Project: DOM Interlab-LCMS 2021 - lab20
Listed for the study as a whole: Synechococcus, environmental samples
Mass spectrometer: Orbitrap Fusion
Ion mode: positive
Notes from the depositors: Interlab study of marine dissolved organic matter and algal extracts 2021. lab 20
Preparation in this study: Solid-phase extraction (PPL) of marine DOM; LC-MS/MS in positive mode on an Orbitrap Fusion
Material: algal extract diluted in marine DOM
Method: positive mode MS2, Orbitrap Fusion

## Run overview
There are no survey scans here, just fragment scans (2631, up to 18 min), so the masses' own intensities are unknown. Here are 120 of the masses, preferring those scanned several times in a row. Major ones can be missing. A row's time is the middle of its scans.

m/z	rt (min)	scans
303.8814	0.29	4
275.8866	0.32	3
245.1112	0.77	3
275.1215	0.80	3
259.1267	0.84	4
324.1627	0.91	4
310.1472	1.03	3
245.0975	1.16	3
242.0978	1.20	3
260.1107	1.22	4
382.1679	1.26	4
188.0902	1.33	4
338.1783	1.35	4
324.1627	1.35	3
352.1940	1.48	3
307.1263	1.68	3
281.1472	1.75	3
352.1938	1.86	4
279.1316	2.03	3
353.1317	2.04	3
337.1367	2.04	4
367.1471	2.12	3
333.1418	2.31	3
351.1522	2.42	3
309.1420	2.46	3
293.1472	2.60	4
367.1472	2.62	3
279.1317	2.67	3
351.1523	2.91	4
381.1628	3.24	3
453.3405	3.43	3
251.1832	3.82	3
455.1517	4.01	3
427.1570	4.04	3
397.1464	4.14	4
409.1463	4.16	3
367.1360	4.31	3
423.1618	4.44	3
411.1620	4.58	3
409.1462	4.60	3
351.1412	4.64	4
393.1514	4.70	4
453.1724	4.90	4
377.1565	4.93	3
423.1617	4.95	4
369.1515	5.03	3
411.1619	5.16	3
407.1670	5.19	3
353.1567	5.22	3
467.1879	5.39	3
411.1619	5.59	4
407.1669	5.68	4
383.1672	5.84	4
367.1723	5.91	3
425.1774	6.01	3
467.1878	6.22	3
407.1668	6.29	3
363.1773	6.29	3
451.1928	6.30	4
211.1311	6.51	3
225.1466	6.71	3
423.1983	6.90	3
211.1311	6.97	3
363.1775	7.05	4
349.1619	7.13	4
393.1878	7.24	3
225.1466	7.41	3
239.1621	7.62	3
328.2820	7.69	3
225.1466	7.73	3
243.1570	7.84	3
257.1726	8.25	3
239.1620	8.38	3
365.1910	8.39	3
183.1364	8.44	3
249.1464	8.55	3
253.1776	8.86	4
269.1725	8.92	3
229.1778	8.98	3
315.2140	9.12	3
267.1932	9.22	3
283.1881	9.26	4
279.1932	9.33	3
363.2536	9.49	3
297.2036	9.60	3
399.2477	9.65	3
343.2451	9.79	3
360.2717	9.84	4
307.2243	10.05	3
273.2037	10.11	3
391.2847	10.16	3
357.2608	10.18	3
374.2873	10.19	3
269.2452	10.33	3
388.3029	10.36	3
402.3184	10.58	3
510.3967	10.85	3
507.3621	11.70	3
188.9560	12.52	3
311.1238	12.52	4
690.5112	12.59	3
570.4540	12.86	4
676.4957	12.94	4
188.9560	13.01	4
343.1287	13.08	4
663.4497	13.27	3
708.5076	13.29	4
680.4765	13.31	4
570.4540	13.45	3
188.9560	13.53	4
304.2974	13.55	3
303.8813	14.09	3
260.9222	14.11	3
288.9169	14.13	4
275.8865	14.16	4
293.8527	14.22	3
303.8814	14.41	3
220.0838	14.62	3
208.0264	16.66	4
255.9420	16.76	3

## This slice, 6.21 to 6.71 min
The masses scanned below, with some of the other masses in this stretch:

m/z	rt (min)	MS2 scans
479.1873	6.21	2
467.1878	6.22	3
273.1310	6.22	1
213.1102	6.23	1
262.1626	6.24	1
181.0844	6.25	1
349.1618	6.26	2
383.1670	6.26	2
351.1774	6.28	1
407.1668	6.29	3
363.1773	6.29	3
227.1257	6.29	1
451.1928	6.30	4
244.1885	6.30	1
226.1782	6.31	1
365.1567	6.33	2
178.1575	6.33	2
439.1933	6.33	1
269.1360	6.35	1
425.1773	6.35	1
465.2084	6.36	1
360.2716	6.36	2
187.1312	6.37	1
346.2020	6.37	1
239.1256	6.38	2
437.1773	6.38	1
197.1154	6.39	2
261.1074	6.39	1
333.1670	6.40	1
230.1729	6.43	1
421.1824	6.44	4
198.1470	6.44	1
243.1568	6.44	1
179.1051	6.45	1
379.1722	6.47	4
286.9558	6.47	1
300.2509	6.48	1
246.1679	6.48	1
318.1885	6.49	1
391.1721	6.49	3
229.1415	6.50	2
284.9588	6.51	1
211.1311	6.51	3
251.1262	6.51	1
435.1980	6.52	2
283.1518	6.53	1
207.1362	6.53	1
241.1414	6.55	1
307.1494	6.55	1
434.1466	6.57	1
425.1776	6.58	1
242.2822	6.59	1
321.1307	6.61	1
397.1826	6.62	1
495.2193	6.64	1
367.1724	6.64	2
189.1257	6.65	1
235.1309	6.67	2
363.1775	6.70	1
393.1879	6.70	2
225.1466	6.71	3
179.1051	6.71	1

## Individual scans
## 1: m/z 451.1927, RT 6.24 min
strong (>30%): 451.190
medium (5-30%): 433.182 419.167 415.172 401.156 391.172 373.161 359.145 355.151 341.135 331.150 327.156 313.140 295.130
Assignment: Ion C23H31O9+, likely [M+H]+ of C23H30O9; structure open. Estimated probability 0.88.
Assigned peaks:
- 451.190 precursor
- 433.182 C23H29O8+ (H2O lost)
- 419.167 C22H27O8+ (CH4O lost)
- 415.172 C23H27O7+ (2 H2O lost)
- 401.156 C22H25O7+
- 391.172 C21H27O7+ (C2H4O2 lost)
- 373.161 C21H25O6+ (C2H6O3 lost)
- 359.145 C20H23O6+ (C3H8O3 lost)
- 355.151 C21H23O5+
- 341.135 C20H21O5+
- 331.150 C19H23O5+ (C4H8O4 lost)
- 327.156 C20H23O4+ (C3H8O5 lost)
- 313.140 C19H21O4+ (C4H10O5 lost)

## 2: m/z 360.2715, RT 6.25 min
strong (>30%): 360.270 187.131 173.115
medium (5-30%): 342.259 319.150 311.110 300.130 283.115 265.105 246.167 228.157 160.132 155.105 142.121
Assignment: Tentative formulas, best first: C19H38NO5+, score 0.89. The first would be C19H37NO5 as [M+H]+. Assuming C19H38NO5+: assigned product ions: 246.167 C12H24NO4+, 228.157 C12H22NO3+, 187.131 C10H19O3+, 173.115 C9H17O3+, 160.132 C8H18NO2+, 155.105 C9H15O2+, 142.121 C8H16NO+.

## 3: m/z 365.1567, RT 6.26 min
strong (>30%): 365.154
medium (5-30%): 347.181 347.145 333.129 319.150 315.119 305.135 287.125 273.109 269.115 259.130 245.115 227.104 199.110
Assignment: Ion C19H25O7+, likely [M+H]+ of C19H24O7; structure open. Estimated probability 0.88.
Assigned peaks:
- 365.154 precursor
- 347.145 C19H23O6+ (H2O lost)
- 333.129 C18H21O6+ (CH4O lost)
- 319.150 C18H23O5+ (CH2O2 lost)
- 315.119 C18H19O5+
- 305.135 C17H21O5+ (C2H4O2 lost)
- 287.125 C17H19O4+ (C2H6O3 lost)
- 273.109 C16H17O4+ (C3H8O3 lost)
- 269.115 C17H17O3+
- 259.130 C16H19O3+ (C3H6O4 lost)
- 245.115 C15H17O3+ (C4H8O4 lost)
- 227.104 C15H15O2+ (C4H10O5 lost)
- 199.110 C14H15O+ (C5H10O6 lost)

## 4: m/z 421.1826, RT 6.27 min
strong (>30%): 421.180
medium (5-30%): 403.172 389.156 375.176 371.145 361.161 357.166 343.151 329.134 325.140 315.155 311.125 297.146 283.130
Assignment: Composition C22H29O8+; not identified further. Estimated probability 0.97.
Assigned peaks:
- 421.180 precursor
- 403.172 C22H27O7+ (H2O lost)
- 389.156 C21H25O7+ (CH4O lost)
- 375.176 C21H27O6+ (CH2O2 lost)
- 371.145 C21H23O6+
- 361.161 C20H25O6+ (C2H4O2 lost)
- 357.166 C21H25O5+ (CH2O2 + H2O lost)
- 343.151 C20H23O5+ (C2H6O3 lost)
- 329.134 C19H21O5+ (C3H8O3 lost)
- 325.140 C20H21O4+
- 315.155 C19H23O4+ (C3H6O4 lost)
- 311.125 C19H19O4+
- 297.146 C19H21O3+ (C3H8O5 lost)
- 283.130 C18H19O3+ (C4H10O5 lost)

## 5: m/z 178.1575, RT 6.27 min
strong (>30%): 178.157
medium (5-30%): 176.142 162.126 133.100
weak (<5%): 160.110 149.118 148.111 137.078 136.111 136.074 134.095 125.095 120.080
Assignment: Ion C12H20N+, likely [M+H]+ of C12H19N; structure open. Estimated probability 0.98.
Assigned peaks:
- 178.157 precursor
- 162.126 C11H16N+ (CH4 lost)
- 148.111 C10H14N+ (C2H6 lost)
- 136.111 C9H14N+ (C3H6 lost)
- 134.095 C9H12N+ (C3H8 lost)
- 133.100 C10H13+ (C2H7N lost)
- 120.080 C8H10N+ (C4H10 lost)
Structure candidates for C12H19N [M+H]+, most likely first:
- 2,6-Diisopropylaniline, CC(C)c1cccc(C(C)C)c1N 0.31
- something else 0.69

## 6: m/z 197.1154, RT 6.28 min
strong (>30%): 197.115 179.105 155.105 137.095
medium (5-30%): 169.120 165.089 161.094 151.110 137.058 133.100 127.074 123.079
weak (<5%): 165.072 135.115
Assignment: Composition C11H17O3+; not identified further. Estimated probability 0.99.
Assigned peaks:
- 197.115 precursor
- 179.105 C11H15O2+ (H2O lost)
- 169.120 C10H17O2+ (CO lost)
- 165.089 C10H13O2+ (CH4O lost)
- 161.094 C11H13O+ (2 H2O lost)
- 155.105 C9H15O2+ (C2H2O lost)
- 151.110 C10H15O+ (CH2O2 lost)
- 137.095 C9H13O+ (C2H4O2 lost)
- 137.058 C8H9O2+ (C3H8O lost)
- 135.115 C10H15+ (CH2O3 lost)
- 133.100 C10H13+ (CH2O2 + H2O lost)
- 127.074 C7H11O2+ (C4H6O lost)
- 123.079 C8H11O+ (C3H6O2 lost)

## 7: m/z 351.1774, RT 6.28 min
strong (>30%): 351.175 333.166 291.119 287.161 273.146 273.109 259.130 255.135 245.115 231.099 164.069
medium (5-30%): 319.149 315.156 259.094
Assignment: Ion C19H27O6+, likely [M+H]+ of C19H26O6; structure open. Estimated probability 0.88.
Assigned peaks:
- 351.175 precursor
- 333.166 C19H25O5+ (H2O lost)
- 315.156 C19H23O4+ (2 H2O lost)
- 291.119 C16H19O5+ (C3H8O lost)
- 287.161 C18H23O3+ (CH2O2 + H2O lost)
- 273.146 C17H21O3+ (C2H6O3 lost)
- 273.109 C16H17O4+
- 259.130 C16H19O3+ (C3H8O3 lost)
- 255.135 C17H19O2+
- 245.115 C15H17O3+ (C4H10O3 lost)
- 231.099 C14H15O3+ (C5H12O3 lost)

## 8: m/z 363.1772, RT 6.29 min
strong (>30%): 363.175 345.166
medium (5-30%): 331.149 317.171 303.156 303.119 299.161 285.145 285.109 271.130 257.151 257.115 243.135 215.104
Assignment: Composition C20H27O6+; not identified further. Estimated probability 1.00.
Assigned peaks:
- 363.175 precursor
- 345.166 C20H25O5+ (H2O lost)
- 317.171 C19H25O4+ (CH2O2 lost)
- 303.156 C18H23O4+ (C2H4O2 lost)
- 303.119 C17H19O5+ (C3H8O lost)
- 299.161 C19H23O3+ (CH2O2 + H2O lost)
- 285.145 C18H21O3+ (C2H6O3 lost)
- 285.109 C17H17O4+
- 271.130 C17H19O3+ (C3H8O3 lost)
- 257.151 C17H21O2+ (C3H6O4 lost)
- 257.115 C16H17O3+ (C4H10O3 lost)
- 243.135 C16H19O2+ (C4H8O4 lost)
- 215.104 C14H15O2+ (C6H12O4 lost)

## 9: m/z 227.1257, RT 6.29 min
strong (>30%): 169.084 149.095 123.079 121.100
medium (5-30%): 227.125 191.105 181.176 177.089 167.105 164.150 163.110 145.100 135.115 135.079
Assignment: Ion C12H19O4+, likely [M+H]+ of C12H18O4; structure open. Estimated probability 0.93.
Assigned peaks:
- 227.125 precursor
- 191.105 C12H15O2+ (2 H2O lost)
- 177.089 C11H13O2+
- 169.084 C9H13O3+ (C3H6O lost)
- 167.105 C10H15O2+ (C2H4O2 lost)
- 163.110 C11H15O+ (CH2O2 + H2O lost)
- 149.095 C10H13O+ (C2H6O3 lost)
- 145.100 C11H13+
- 135.115 C10H15+ (C2H4O4 lost)
- 135.079 C9H11O+ (C3H8O3 lost)
- 123.079 C8H11O+ (C4H8O3 lost)
- 121.100 C9H13+ (C3H6O4 lost)

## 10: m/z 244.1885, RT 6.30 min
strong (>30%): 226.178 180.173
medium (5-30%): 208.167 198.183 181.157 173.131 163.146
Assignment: Ion C13H26NO3+, likely [M+H]+ of C13H25NO3; structure open. Estimated probability 0.95. Likely class: Fatty Acyls.
Assigned peaks:
- 226.178 C13H24NO2+ (H2O lost)
- 208.167 C13H22NO+ (2 H2O lost)
- 198.183 C12H24NO+ (CH2O2 lost)
- 181.157 C12H21O+ (CH5NO2 lost)
- 180.173 C12H22N+ (CH2O2 + H2O lost)
- 173.131 C13H17+
- 163.146 C12H19+
Structure candidates for C13H25NO3 [M+H]+, most likely first:
- 13-amino-13-oxotridecanoic acid, NC(=O)CCCCCCCCCCCC(=O)O (in silico) 0.21
- something else 0.79

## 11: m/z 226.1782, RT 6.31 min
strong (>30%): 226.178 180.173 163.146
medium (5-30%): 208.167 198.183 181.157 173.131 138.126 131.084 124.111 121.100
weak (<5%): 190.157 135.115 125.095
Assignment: Elutes with scan 10, and together they fit one molecule, C13H25NO3, as [M+H]+ there and [M+H-H2O]+ here. That would make the ion C13H24NO2+.
Assigned peaks:
- 226.178 precursor
- 208.167 C13H22NO+ (H2O lost)
- 198.183 C12H24NO+ (CO lost)
- 190.157 C13H20N+ (2 H2O lost)
- 181.157 C12H21O+ (CH3NO lost)
- 180.173 C12H22N+ (CH2O2 lost)
- 173.131 C13H17+ (2 H2O + NH3 lost)
- 163.146 C12H19+ (CH5NO2 lost)
- 138.126 C9H16N+ (C4H8O2 lost)
- 135.115 C10H15+ (C3H9NO2 lost)
- 131.084 C10H11+
- 125.095 C8H13O+ (C5H11NO lost)
- 124.111 C8H14N+ (C5H10O2 lost)
- 121.100 C9H13+ (C4H11NO2 lost)

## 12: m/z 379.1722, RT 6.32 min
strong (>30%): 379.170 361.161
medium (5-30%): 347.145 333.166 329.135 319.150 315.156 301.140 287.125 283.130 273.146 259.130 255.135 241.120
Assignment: Composition C20H27O7+; not identified further. Estimated probability 1.00.
Assigned peaks:
- 379.170 precursor
- 361.161 C20H25O6+ (H2O lost)
- 347.145 C19H23O6+ (CH4O lost)
- 333.166 C19H25O5+ (CH2O2 lost)
- 329.135 C19H21O5+
- 319.150 C18H23O5+ (C2H4O2 lost)
- 315.156 C19H23O4+ (CH2O2 + H2O lost)
- 301.140 C18H21O4+ (C2H6O3 lost)
- 287.125 C17H19O4+ (C3H8O3 lost)
- 283.130 C18H19O3+
- 273.146 C17H21O3+ (C3H6O4 lost)
- 259.130 C16H19O3+ (C4H8O4 lost)
- 255.135 C17H19O2+ (C3H8O5 lost)
- 241.120 C16H17O2+ (C4H10O5 lost)

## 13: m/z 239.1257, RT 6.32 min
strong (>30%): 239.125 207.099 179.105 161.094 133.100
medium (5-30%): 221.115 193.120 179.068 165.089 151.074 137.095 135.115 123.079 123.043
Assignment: Ion C13H19O4+, likely [M+H]+ of C13H18O4; structure open. Estimated probability 0.85.
Assigned peaks:
- 239.125 precursor
- 221.115 C13H17O3+ (H2O lost)
- 207.099 C12H15O3+ (CH4O lost)
- 193.120 C12H17O2+ (CH2O2 lost)
- 179.105 C11H15O2+ (C2H4O2 lost)
- 179.068 C10H11O3+ (C3H8O lost)
- 165.089 C10H13O2+ (C3H6O2 lost)
- 161.094 C11H13O+ (C2H6O3 lost)
- 151.074 C9H11O2+ (C4H8O2 lost)
- 137.095 C9H13O+ (C4H6O3 lost)
- 135.115 C10H15+ (C3H4O4 lost)
- 133.100 C10H13+ (C3H6O4 lost)
- 123.079 C8H11O+ (C5H8O3 lost)
- 123.043 C7H7O2+ (C6H12O2 lost)

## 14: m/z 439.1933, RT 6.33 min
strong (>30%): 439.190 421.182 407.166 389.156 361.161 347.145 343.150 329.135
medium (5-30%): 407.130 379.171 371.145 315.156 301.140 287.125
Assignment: Ion C22H31O9+, likely [M+H]+ of C22H30O9; structure open. Estimated probability 0.84.
Assigned peaks:
- 439.190 precursor
- 421.182 C22H29O8+ (H2O lost)
- 407.166 C21H27O8+ (CH4O lost)
- 389.156 C21H25O7+
- 379.171 C20H27O7+ (C2H4O2 lost)
- 371.145 C21H23O6+
- 361.161 C20H25O6+ (C2H6O3 lost)
- 347.145 C19H23O6+ (C3H8O3 lost)
- 343.150 C20H23O5+
- 329.135 C19H21O5+
- 315.156 C19H23O4+ (C3H8O5 lost)
- 301.140 C18H21O4+ (C4H10O5 lost)
- 287.125 C17H19O4+ (C5H12O5 lost)

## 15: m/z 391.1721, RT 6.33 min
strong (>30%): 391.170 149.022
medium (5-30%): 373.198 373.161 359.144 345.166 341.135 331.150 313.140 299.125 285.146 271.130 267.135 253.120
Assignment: Composition C21H27O7+; not identified further. Estimated probability 1.00.
Assigned peaks:
- 391.170 precursor
- 373.161 C21H25O6+ (H2O lost)
- 359.144 C20H23O6+ (CH4O lost)
- 345.166 C20H25O5+ (CH2O2 lost)
- 341.135 C20H21O5+
- 331.150 C19H23O5+ (C2H4O2 lost)
- 313.140 C19H21O4+ (C2H6O3 lost)
- 299.125 C18H19O4+ (C3H8O3 lost)
- 285.146 C18H21O3+ (C3H6O4 lost)
- 271.130 C17H19O3+ (C4H8O4 lost)
- 267.135 C18H19O2+ (C3H8O5 lost)
- 253.120 C17H17O2+ (C4H10O5 lost)
- 149.022 C8H5O3+

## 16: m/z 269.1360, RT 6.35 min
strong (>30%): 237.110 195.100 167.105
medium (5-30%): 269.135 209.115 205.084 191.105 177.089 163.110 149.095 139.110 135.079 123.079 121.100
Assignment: Ion C14H21O5+, likely [M+H]+ of C14H20O5; structure open. Estimated probability 0.95.
Assigned peaks:
- 269.135 precursor
- 237.110 C13H17O4+ (CH4O lost)
- 209.115 C12H17O3+ (C2H4O2 lost)
- 205.084 C12H13O3+
- 195.100 C11H15O3+ (C3H6O2 lost)
- 191.105 C12H15O2+ (C2H6O3 lost)
- 177.089 C11H13O2+ (C3H8O3 lost)
- 167.105 C10H15O2+ (C4H6O3 lost)
- 163.110 C11H15O+ (C3H6O4 lost)
- 149.095 C10H13O+ (C4H8O4 lost)
- 139.110 C9H15O+ (C5H6O4 lost)
- 135.079 C9H11O+ (C5H10O4 lost)
- 123.079 C8H11O+ (C6H10O4 lost)
- 121.100 C9H13+ (C5H8O5 lost)

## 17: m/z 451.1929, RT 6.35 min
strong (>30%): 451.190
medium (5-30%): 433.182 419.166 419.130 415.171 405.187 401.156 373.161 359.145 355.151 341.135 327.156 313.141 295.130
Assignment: Ion C23H31O9+, likely [M+H]+ of C23H30O9; structure open. Estimated probability 0.87.
Assigned peaks:
- 451.190 precursor
- 433.182 C23H29O8+ (H2O lost)
- 419.166 C22H27O8+ (CH4O lost)
- 415.171 C23H27O7+ (2 H2O lost)
- 405.187 C22H29O7+ (CH2O2 lost)
- 401.156 C22H25O7+
- 373.161 C21H25O6+ (C2H6O3 lost)
- 359.145 C20H23O6+ (C3H8O3 lost)
- 355.151 C21H23O5+
- 341.135 C20H21O5+
- 327.156 C20H23O4+ (C3H8O5 lost)
- 313.141 C19H21O4+ (C4H10O5 lost)

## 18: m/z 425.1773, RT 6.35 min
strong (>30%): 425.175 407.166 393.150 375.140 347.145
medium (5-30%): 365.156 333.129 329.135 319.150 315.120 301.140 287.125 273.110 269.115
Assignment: Ion C21H29O9+, likely [M+H]+ of C21H28O9; structure open. Estimated probability 0.93.
Assigned peaks:
- 425.175 precursor
- 407.166 C21H27O8+ (H2O lost)
- 393.150 C20H25O8+ (CH4O lost)
- 375.140 C20H23O7+
- 365.156 C19H25O7+ (C2H4O2 lost)
- 347.145 C19H23O6+ (C2H6O3 lost)
- 333.129 C18H21O6+ (C3H8O3 lost)
- 329.135 C19H21O5+
- 319.150 C18H23O5+ (C3H6O4 lost)
- 315.120 C18H19O5+
- 301.140 C18H21O4+ (C3H8O5 lost)
- 287.125 C17H19O4+ (C4H10O5 lost)
- 273.110 C16H17O4+ (C5H12O5 lost)

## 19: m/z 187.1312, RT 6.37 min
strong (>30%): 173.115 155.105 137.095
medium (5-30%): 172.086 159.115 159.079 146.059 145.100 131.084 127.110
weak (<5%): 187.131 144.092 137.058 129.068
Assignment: Ion C10H19O3+, likely [M+H]+ of C10H18O3; structure open. Estimated probability 0.96.
Assigned peaks:
- 187.131 precursor
- 173.115 C9H17O3+ (CH2 lost)
- 155.105 C9H15O2+ (CH4O lost)
- 137.095 C9H13O+
- 127.110 C8H15O+ (C2H4O2 lost)

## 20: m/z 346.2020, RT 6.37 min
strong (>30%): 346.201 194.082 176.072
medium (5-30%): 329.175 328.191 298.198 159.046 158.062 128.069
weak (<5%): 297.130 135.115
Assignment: Ion formula probably C17H32NO4S+. Estimated probability 0.87.
Assigned peaks:
- 346.201 precursor
- 329.175 C17H29O4S+ (NH3 lost)
- 328.191 C17H30NO3S+ (H2O lost)
- 298.198 C16H28NO4+ (CH4S lost)
- 194.082 C7H16NO3S+ (C10H16O lost)
- 176.072 C7H14NO2S+ (C10H18O2 lost)
- 159.046 C7H11O2S+ (C10H21NO2 lost)
- 158.062 C7H12NOS+ (C10H20O3 lost)
- 135.115 C10H15+
- 128.069 C6H10NO2+

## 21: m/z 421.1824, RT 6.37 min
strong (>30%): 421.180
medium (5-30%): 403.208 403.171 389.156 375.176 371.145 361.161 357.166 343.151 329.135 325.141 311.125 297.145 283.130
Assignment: Composition C22H29O8+; not identified further. Estimated probability 1.00.
Assigned peaks:
- 421.180 precursor
- 403.171 C22H27O7+ (H2O lost)
- 389.156 C21H25O7+ (CH4O lost)
- 375.176 C21H27O6+ (CH2O2 lost)
- 371.145 C21H23O6+
- 361.161 C20H25O6+ (C2H4O2 lost)
- 357.166 C21H25O5+ (CH2O2 + H2O lost)
- 343.151 C20H23O5+ (C2H6O3 lost)
- 329.135 C19H21O5+ (C3H8O3 lost)
- 325.141 C20H21O4+
- 311.125 C19H19O4+
- 297.145 C19H21O3+ (C3H8O5 lost)
- 283.130 C18H19O3+ (C4H10O5 lost)

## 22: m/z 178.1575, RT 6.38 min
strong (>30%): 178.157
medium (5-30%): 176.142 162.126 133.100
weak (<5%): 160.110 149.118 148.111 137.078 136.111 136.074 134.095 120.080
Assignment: Ion C12H20N+, likely [M+H]+ of C12H19N; structure open. Estimated probability 0.98. Likely class: Benzene and substituted derivatives.
Assigned peaks:
- 178.157 precursor
- 162.126 C11H16N+ (CH4 lost)
- 148.111 C10H14N+ (C2H6 lost)
- 136.111 C9H14N+ (C3H6 lost)
- 134.095 C9H12N+ (C3H8 lost)
- 133.100 C10H13+ (C2H7N lost)
- 120.080 C8H10N+ (C4H10 lost)
Structure candidates for C12H19N [M+H]+, most likely first:
- 2,6-Diisopropylaniline, CC(C)c1cccc(C(C)C)c1N 0.31
- something else 0.69

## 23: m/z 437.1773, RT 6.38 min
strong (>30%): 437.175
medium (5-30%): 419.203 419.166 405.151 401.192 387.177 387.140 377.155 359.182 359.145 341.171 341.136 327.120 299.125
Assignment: Ion C22H29O9+, likely [M+H]+ of C22H28O9; structure open. Estimated probability 0.90.
Assigned peaks:
- 437.175 precursor
- 419.166 C22H27O8+ (H2O lost)
- 405.151 C21H25O8+ (CH4O lost)
- 387.140 C21H23O7+
- 377.155 C20H25O7+ (C2H4O2 lost)
- 359.182 C21H27O5+ (CH2O4 lost)
- 359.145 C20H23O6+ (C2H6O3 lost)
- 341.171 C21H25O4+ (CH4O5 lost)
- 341.136 C20H21O5+
- 327.120 C19H19O5+
- 299.125 C18H19O4+ (C4H10O5 lost)

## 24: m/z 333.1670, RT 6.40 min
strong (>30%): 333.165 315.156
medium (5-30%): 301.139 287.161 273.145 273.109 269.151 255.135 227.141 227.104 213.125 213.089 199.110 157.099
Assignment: Composition C19H25O5+; not identified further. Estimated probability 1.00.
Assigned peaks:
- 333.165 precursor
- 315.156 C19H23O4+ (H2O lost)
- 287.161 C18H23O3+ (CH2O2 lost)
- 273.145 C17H21O3+ (C2H4O2 lost)
- 273.109 C16H17O4+ (C3H8O lost)
- 269.151 C18H21O2+ (CH2O2 + H2O lost)
- 255.135 C17H19O2+ (C2H6O3 lost)
- 227.141 C16H19O+ (C3H6O4 lost)
- 227.104 C15H15O2+ (C4H10O3 lost)
- 213.125 C15H17O+ (C4H8O4 lost)
- 213.089 C14H13O2+ (C5H12O3 lost)
- 199.110 C14H15O+ (C5H10O4 lost)
- 157.099 C12H13+ (C7H12O5 lost)

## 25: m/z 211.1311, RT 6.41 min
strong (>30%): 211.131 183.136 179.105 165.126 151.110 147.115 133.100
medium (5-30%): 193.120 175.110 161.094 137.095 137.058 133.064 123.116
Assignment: Composition C12H19O3+; not identified further. Estimated probability 1.00.
Assigned peaks:
- 211.131 precursor
- 193.120 C12H17O2+ (H2O lost)
- 183.136 C11H19O2+ (CO lost)
- 179.105 C11H15O2+ (CH4O lost)
- 175.110 C12H15O+ (2 H2O lost)
- 165.126 C11H17O+ (CH2O2 lost)
- 161.094 C11H13O+
- 151.110 C10H15O+ (C2H4O2 lost)
- 147.115 C11H15+ (CH2O2 + H2O lost)
- 137.095 C9H13O+ (C3H6O2 lost)
- 137.058 C8H9O2+ (C4H10O lost)
- 133.100 C10H13+ (C2H6O3 lost)
- 133.064 C9H9O+
- 123.116 C9H15+ (C3H4O3 lost)

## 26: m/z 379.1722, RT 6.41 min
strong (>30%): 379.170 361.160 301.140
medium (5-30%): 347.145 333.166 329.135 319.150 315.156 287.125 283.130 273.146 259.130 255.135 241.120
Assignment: Composition C20H27O7+; not identified further. Estimated probability 0.99.
Assigned peaks:
- 379.170 precursor
- 347.145 C19H23O6+ (CH4O lost)
- 333.166 C19H25O5+ (CH2O2 lost)
- 329.135 C19H21O5+
- 319.150 C18H23O5+ (C2H4O2 lost)
- 315.156 C19H23O4+ (CH2O2 + H2O lost)
- 301.140 C18H21O4+ (C2H6O3 lost)
- 287.125 C17H19O4+ (C3H8O3 lost)
- 283.130 C18H19O3+
- 273.146 C17H21O3+ (C3H6O4 lost)
- 259.130 C16H19O3+ (C4H8O4 lost)
- 255.135 C17H19O2+ (C3H8O5 lost)
- 241.120 C16H17O2+ (C4H10O5 lost)

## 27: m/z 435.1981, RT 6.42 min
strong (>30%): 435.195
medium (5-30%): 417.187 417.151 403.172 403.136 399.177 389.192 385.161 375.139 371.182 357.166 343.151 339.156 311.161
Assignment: Ion C23H31O8+, likely [M+H]+ of C23H30O8; structure open. Estimated probability 0.89.
Assigned peaks:
- 435.195 precursor
- 417.187 C23H29O7+ (H2O lost)
- 403.172 C22H27O7+ (CH4O lost)
- 399.177 C23H27O6+ (2 H2O lost)
- 389.192 C22H29O6+ (CH2O2 lost)
- 385.161 C22H25O6+
- 375.139 C20H23O7+ (C3H8O lost)
- 371.182 C22H27O5+ (CH2O2 + H2O lost)
- 357.166 C21H25O5+ (C2H6O3 lost)
- 343.151 C20H23O5+ (C3H8O3 lost)
- 339.156 C21H23O4+
- 311.161 C20H23O3+ (C3H8O5 lost)

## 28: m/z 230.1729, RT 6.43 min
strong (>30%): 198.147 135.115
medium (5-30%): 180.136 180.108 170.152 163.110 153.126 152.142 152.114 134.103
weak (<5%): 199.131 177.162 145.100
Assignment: Ion C12H24NO3+, likely [M+H]+ of C12H23NO3; structure open. Estimated probability 0.96. Likely class: Fatty Acyls.
Assigned peaks:
- 198.147 C11H20NO2+ (CH4O lost)
- 180.136 C11H18NO+
- 170.152 C10H20NO+ (C2H4O2 lost)
- 163.110 C11H15O+
- 153.126 C10H17O+ (C2H7NO2 lost)
- 152.142 C10H18N+ (C2H6O3 lost)
- 135.115 C10H15+

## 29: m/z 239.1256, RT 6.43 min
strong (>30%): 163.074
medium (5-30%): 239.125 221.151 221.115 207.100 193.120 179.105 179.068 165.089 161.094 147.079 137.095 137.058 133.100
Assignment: Ion C13H19O4+, likely [M+H]+ of C13H18O4; structure open. Estimated probability 0.83.
Assigned peaks:
- 239.125 precursor
- 221.115 C13H17O3+ (H2O lost)
- 207.100 C12H15O3+ (CH4O lost)
- 193.120 C12H17O2+ (CH2O2 lost)
- 179.105 C11H15O2+ (C2H4O2 lost)
- 179.068 C10H11O3+ (C3H8O lost)
- 165.089 C10H13O2+ (C3H6O2 lost)
- 163.074 C10H11O2+ (C3H8O2 lost)
- 161.094 C11H13O+ (C2H6O3 lost)
- 147.079 C10H11O+ (C3H8O3 lost)
- 137.095 C9H13O+ (C4H6O3 lost)
- 137.058 C8H9O2+ (C5H10O2 lost)
- 133.100 C10H13+ (C3H6O4 lost)

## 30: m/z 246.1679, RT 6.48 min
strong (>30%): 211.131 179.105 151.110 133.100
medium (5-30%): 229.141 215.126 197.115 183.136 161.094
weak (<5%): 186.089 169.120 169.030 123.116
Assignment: Composition C12H24NO4+; not identified further. Estimated probability 1.00.
Assigned peaks:
- 229.141 C12H21O4+ (NH3 lost)
- 215.126 C11H19O4+ (CH5N lost)
- 211.131 C12H19O3+ (H2O + NH3 lost)
- 197.115 C11H17O3+
- 183.136 C11H19O2+ (CH5NO2 lost)
- 179.105 C11H15O2+
- 161.094 C11H13O+
- 151.110 C10H15O+
- 133.100 C10H13+

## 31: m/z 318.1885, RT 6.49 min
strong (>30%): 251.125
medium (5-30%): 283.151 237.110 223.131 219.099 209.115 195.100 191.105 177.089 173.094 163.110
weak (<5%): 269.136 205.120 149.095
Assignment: Ion C15H28NO6+, likely [M+NH4]+ of C15H24O6; structure open. Estimated probability 0.99.
Assigned peaks:
- 283.151 C15H23O5+ (H2O + NH3 lost)
- 269.136 C14H21O5+
- 251.125 C14H19O4+
- 237.110 C13H17O4+
- 223.131 C13H19O3+
- 219.099 C13H15O3+
- 209.115 C12H17O3+
- 191.105 C12H15O2+
- 173.094 C12H13O+
- 163.110 C11H15O+

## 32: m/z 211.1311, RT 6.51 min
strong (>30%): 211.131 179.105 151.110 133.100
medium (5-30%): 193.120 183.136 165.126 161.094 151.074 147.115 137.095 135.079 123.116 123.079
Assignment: Composition C12H19O3+; not identified further. Estimated probability 1.00.
Assigned peaks:
- 211.131 precursor
- 193.120 C12H17O2+ (H2O lost)
- 183.136 C11H19O2+ (CO lost)
- 179.105 C11H15O2+ (CH4O lost)
- 165.126 C11H17O+ (CH2O2 lost)
- 161.094 C11H13O+
- 151.110 C10H15O+ (C2H4O2 lost)
- 151.074 C9H11O2+ (C3H8O lost)
- 147.115 C11H15+ (CH2O2 + H2O lost)
- 137.095 C9H13O+ (C3H6O2 lost)
- 135.079 C9H11O+ (C3H8O2 lost)
- 133.100 C10H13+ (C2H6O3 lost)
- 123.116 C9H15+ (C3H4O3 lost)
- 123.079 C8H11O+ (C4H8O2 lost)

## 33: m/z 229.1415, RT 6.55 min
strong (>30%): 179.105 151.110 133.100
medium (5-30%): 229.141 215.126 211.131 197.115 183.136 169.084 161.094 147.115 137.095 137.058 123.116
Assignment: Ion C12H21O4+, likely [M+H]+ of C12H20O4; structure open. Estimated probability 0.94.
Assigned peaks:
- 229.141 precursor
- 215.126 C11H19O4+ (CH2 lost)
- 211.131 C12H19O3+ (H2O lost)
- 197.115 C11H17O3+ (CH4O lost)
- 183.136 C11H19O2+ (CH2O2 lost)
- 179.105 C11H15O2+
- 169.084 C9H13O3+ (C3H8O lost)
- 161.094 C11H13O+
- 151.110 C10H15O+ (C2H6O3 lost)
- 147.115 C11H15+
- 137.095 C9H13O+ (C3H8O3 lost)
- 133.100 C10H13+
- 123.116 C9H15+ (C3H6O4 lost)

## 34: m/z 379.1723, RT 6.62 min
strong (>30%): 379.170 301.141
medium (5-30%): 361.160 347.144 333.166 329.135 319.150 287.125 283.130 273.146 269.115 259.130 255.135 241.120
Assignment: Ion C20H27O7+, likely [M+H]+ of C20H26O7; structure open. Estimated probability 0.86.
Assigned peaks:
- 379.170 precursor
- 361.160 C20H25O6+ (H2O lost)
- 333.166 C19H25O5+ (CH2O2 lost)
- 329.135 C19H21O5+
- 319.150 C18H23O5+ (C2H4O2 lost)
- 301.141 C18H21O4+ (C2H6O3 lost)
- 287.125 C17H19O4+ (C3H8O3 lost)
- 283.130 C18H19O3+
- 273.146 C17H21O3+ (C3H6O4 lost)
- 269.115 C17H17O3+
- 259.130 C16H19O3+ (C4H8O4 lost)
- 255.135 C17H19O2+ (C3H8O5 lost)
- 241.120 C16H17O2+ (C4H10O5 lost)

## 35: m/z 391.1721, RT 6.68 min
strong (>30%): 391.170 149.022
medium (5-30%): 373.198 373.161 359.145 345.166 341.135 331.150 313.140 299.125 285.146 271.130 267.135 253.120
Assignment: Composition C21H27O7+; not identified further. Estimated probability 1.00.
Assigned peaks:
- 391.170 precursor
- 373.161 C21H25O6+ (H2O lost)
- 359.145 C20H23O6+ (CH4O lost)
- 345.166 C20H25O5+ (CH2O2 lost)
- 341.135 C20H21O5+
- 331.150 C19H23O5+ (C2H4O2 lost)
- 313.140 C19H21O4+ (C2H6O3 lost)
- 299.125 C18H19O4+ (C3H8O3 lost)
- 285.146 C18H21O3+ (C3H6O4 lost)
- 271.130 C17H19O3+ (C4H8O4 lost)
- 267.135 C18H19O2+ (C3H8O5 lost)
- 253.120 C17H17O2+ (C4H10O5 lost)
- 149.022 C8H5O3+

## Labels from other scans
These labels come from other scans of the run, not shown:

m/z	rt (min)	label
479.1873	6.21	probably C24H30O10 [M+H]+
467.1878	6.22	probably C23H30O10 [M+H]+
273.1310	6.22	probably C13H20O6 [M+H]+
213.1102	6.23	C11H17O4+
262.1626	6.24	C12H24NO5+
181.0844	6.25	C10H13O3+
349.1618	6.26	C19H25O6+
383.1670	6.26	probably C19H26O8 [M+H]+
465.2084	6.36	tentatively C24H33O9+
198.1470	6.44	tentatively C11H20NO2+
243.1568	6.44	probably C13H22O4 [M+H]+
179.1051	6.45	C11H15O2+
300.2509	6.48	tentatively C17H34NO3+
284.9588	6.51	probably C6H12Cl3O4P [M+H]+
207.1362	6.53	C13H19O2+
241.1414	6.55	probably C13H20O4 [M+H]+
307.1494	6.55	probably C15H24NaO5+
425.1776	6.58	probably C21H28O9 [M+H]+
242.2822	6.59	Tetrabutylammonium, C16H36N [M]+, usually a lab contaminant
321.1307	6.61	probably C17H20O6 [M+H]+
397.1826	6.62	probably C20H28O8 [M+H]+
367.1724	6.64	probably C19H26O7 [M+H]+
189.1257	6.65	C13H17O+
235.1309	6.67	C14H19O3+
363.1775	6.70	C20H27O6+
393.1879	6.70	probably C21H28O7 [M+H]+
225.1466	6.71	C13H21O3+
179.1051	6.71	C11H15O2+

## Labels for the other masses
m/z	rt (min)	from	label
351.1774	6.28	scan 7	probably C19H26O6 [M+H]+
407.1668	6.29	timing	probably [M+H-H2O]+ of the molecule that gives 425.1773 (C21H28O9)
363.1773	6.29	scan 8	C20H27O6+
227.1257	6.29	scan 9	probably C12H18O4 [M+H]+
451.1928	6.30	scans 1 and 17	probably C23H30O9 [M+H]+
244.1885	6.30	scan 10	probably C13H25NO3 [M+H]+
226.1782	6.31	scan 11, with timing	probably [M+H-H2O]+ of the molecule that gives 244.1885 (C13H25NO3)
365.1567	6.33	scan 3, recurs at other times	probably C19H24O7 [M+H]+ (perhaps background, or a peak's tail)
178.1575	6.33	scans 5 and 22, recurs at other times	probably C12H19N [M+H]+ (perhaps background, or a peak's tail)
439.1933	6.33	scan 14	probably C22H30O9 [M+H]+
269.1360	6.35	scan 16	probably C14H20O5 [M+H]+
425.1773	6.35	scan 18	probably C21H28O9 [M+H]+
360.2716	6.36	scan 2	unlabelled
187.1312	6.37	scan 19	probably C10H18O3 [M+H]+
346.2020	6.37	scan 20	tentatively C17H32NO4S+
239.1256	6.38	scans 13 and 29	probably C13H18O4 [M+H]+
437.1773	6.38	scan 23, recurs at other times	probably C22H28O9 [M+H]+ (perhaps background, or a peak's tail)
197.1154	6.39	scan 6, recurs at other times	C11H17O3+ (perhaps background, or a peak's tail)
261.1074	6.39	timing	probably [M+Na]+ of the molecule that gives 239.1256 (C13H18O4)
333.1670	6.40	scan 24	C19H25O5+
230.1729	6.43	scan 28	probably C12H23NO3 [M+H]+
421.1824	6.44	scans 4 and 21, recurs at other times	C22H29O8+ (perhaps background, or a peak's tail)
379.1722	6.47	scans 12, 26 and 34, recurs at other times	probably C20H26O7 [M+H]+ (perhaps background, or a peak's tail)
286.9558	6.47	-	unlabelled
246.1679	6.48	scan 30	C12H24NO4+
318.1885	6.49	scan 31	probably C15H24O6 [M+NH4]+
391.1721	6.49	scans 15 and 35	C21H27O7+
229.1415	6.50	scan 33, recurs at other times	probably C12H20O4 [M+H]+ (perhaps background, or a peak's tail)
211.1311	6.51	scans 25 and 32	C12H19O3+
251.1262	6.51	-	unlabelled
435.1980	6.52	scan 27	probably C23H30O8 [M+H]+
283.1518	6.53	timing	probably [M+H-H2O]+ of the molecule that gives 318.1885 (C15H24O6)
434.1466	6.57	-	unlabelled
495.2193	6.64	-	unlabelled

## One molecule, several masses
- At 6.30 min, 2 masses probably come from one molecule, C13H25NO3: 244.1885 [M+H]+ and 226.1782 [M+H-H2O]+.
- At 6.35 min, 2 masses probably come from one molecule, C21H28O9: 425.1773 [M+H]+ and 407.1668 [M+H-H2O]+.
- At 6.38 min, 2 masses probably come from one molecule, C13H18O4: 239.1256 [M+H]+ and 261.1074 [M+Na]+.
- At 6.49 min, 2 masses probably come from one molecule, C15H24O6: 318.1885 [M+NH4]+ and 283.1518 [M+H-H2O]+.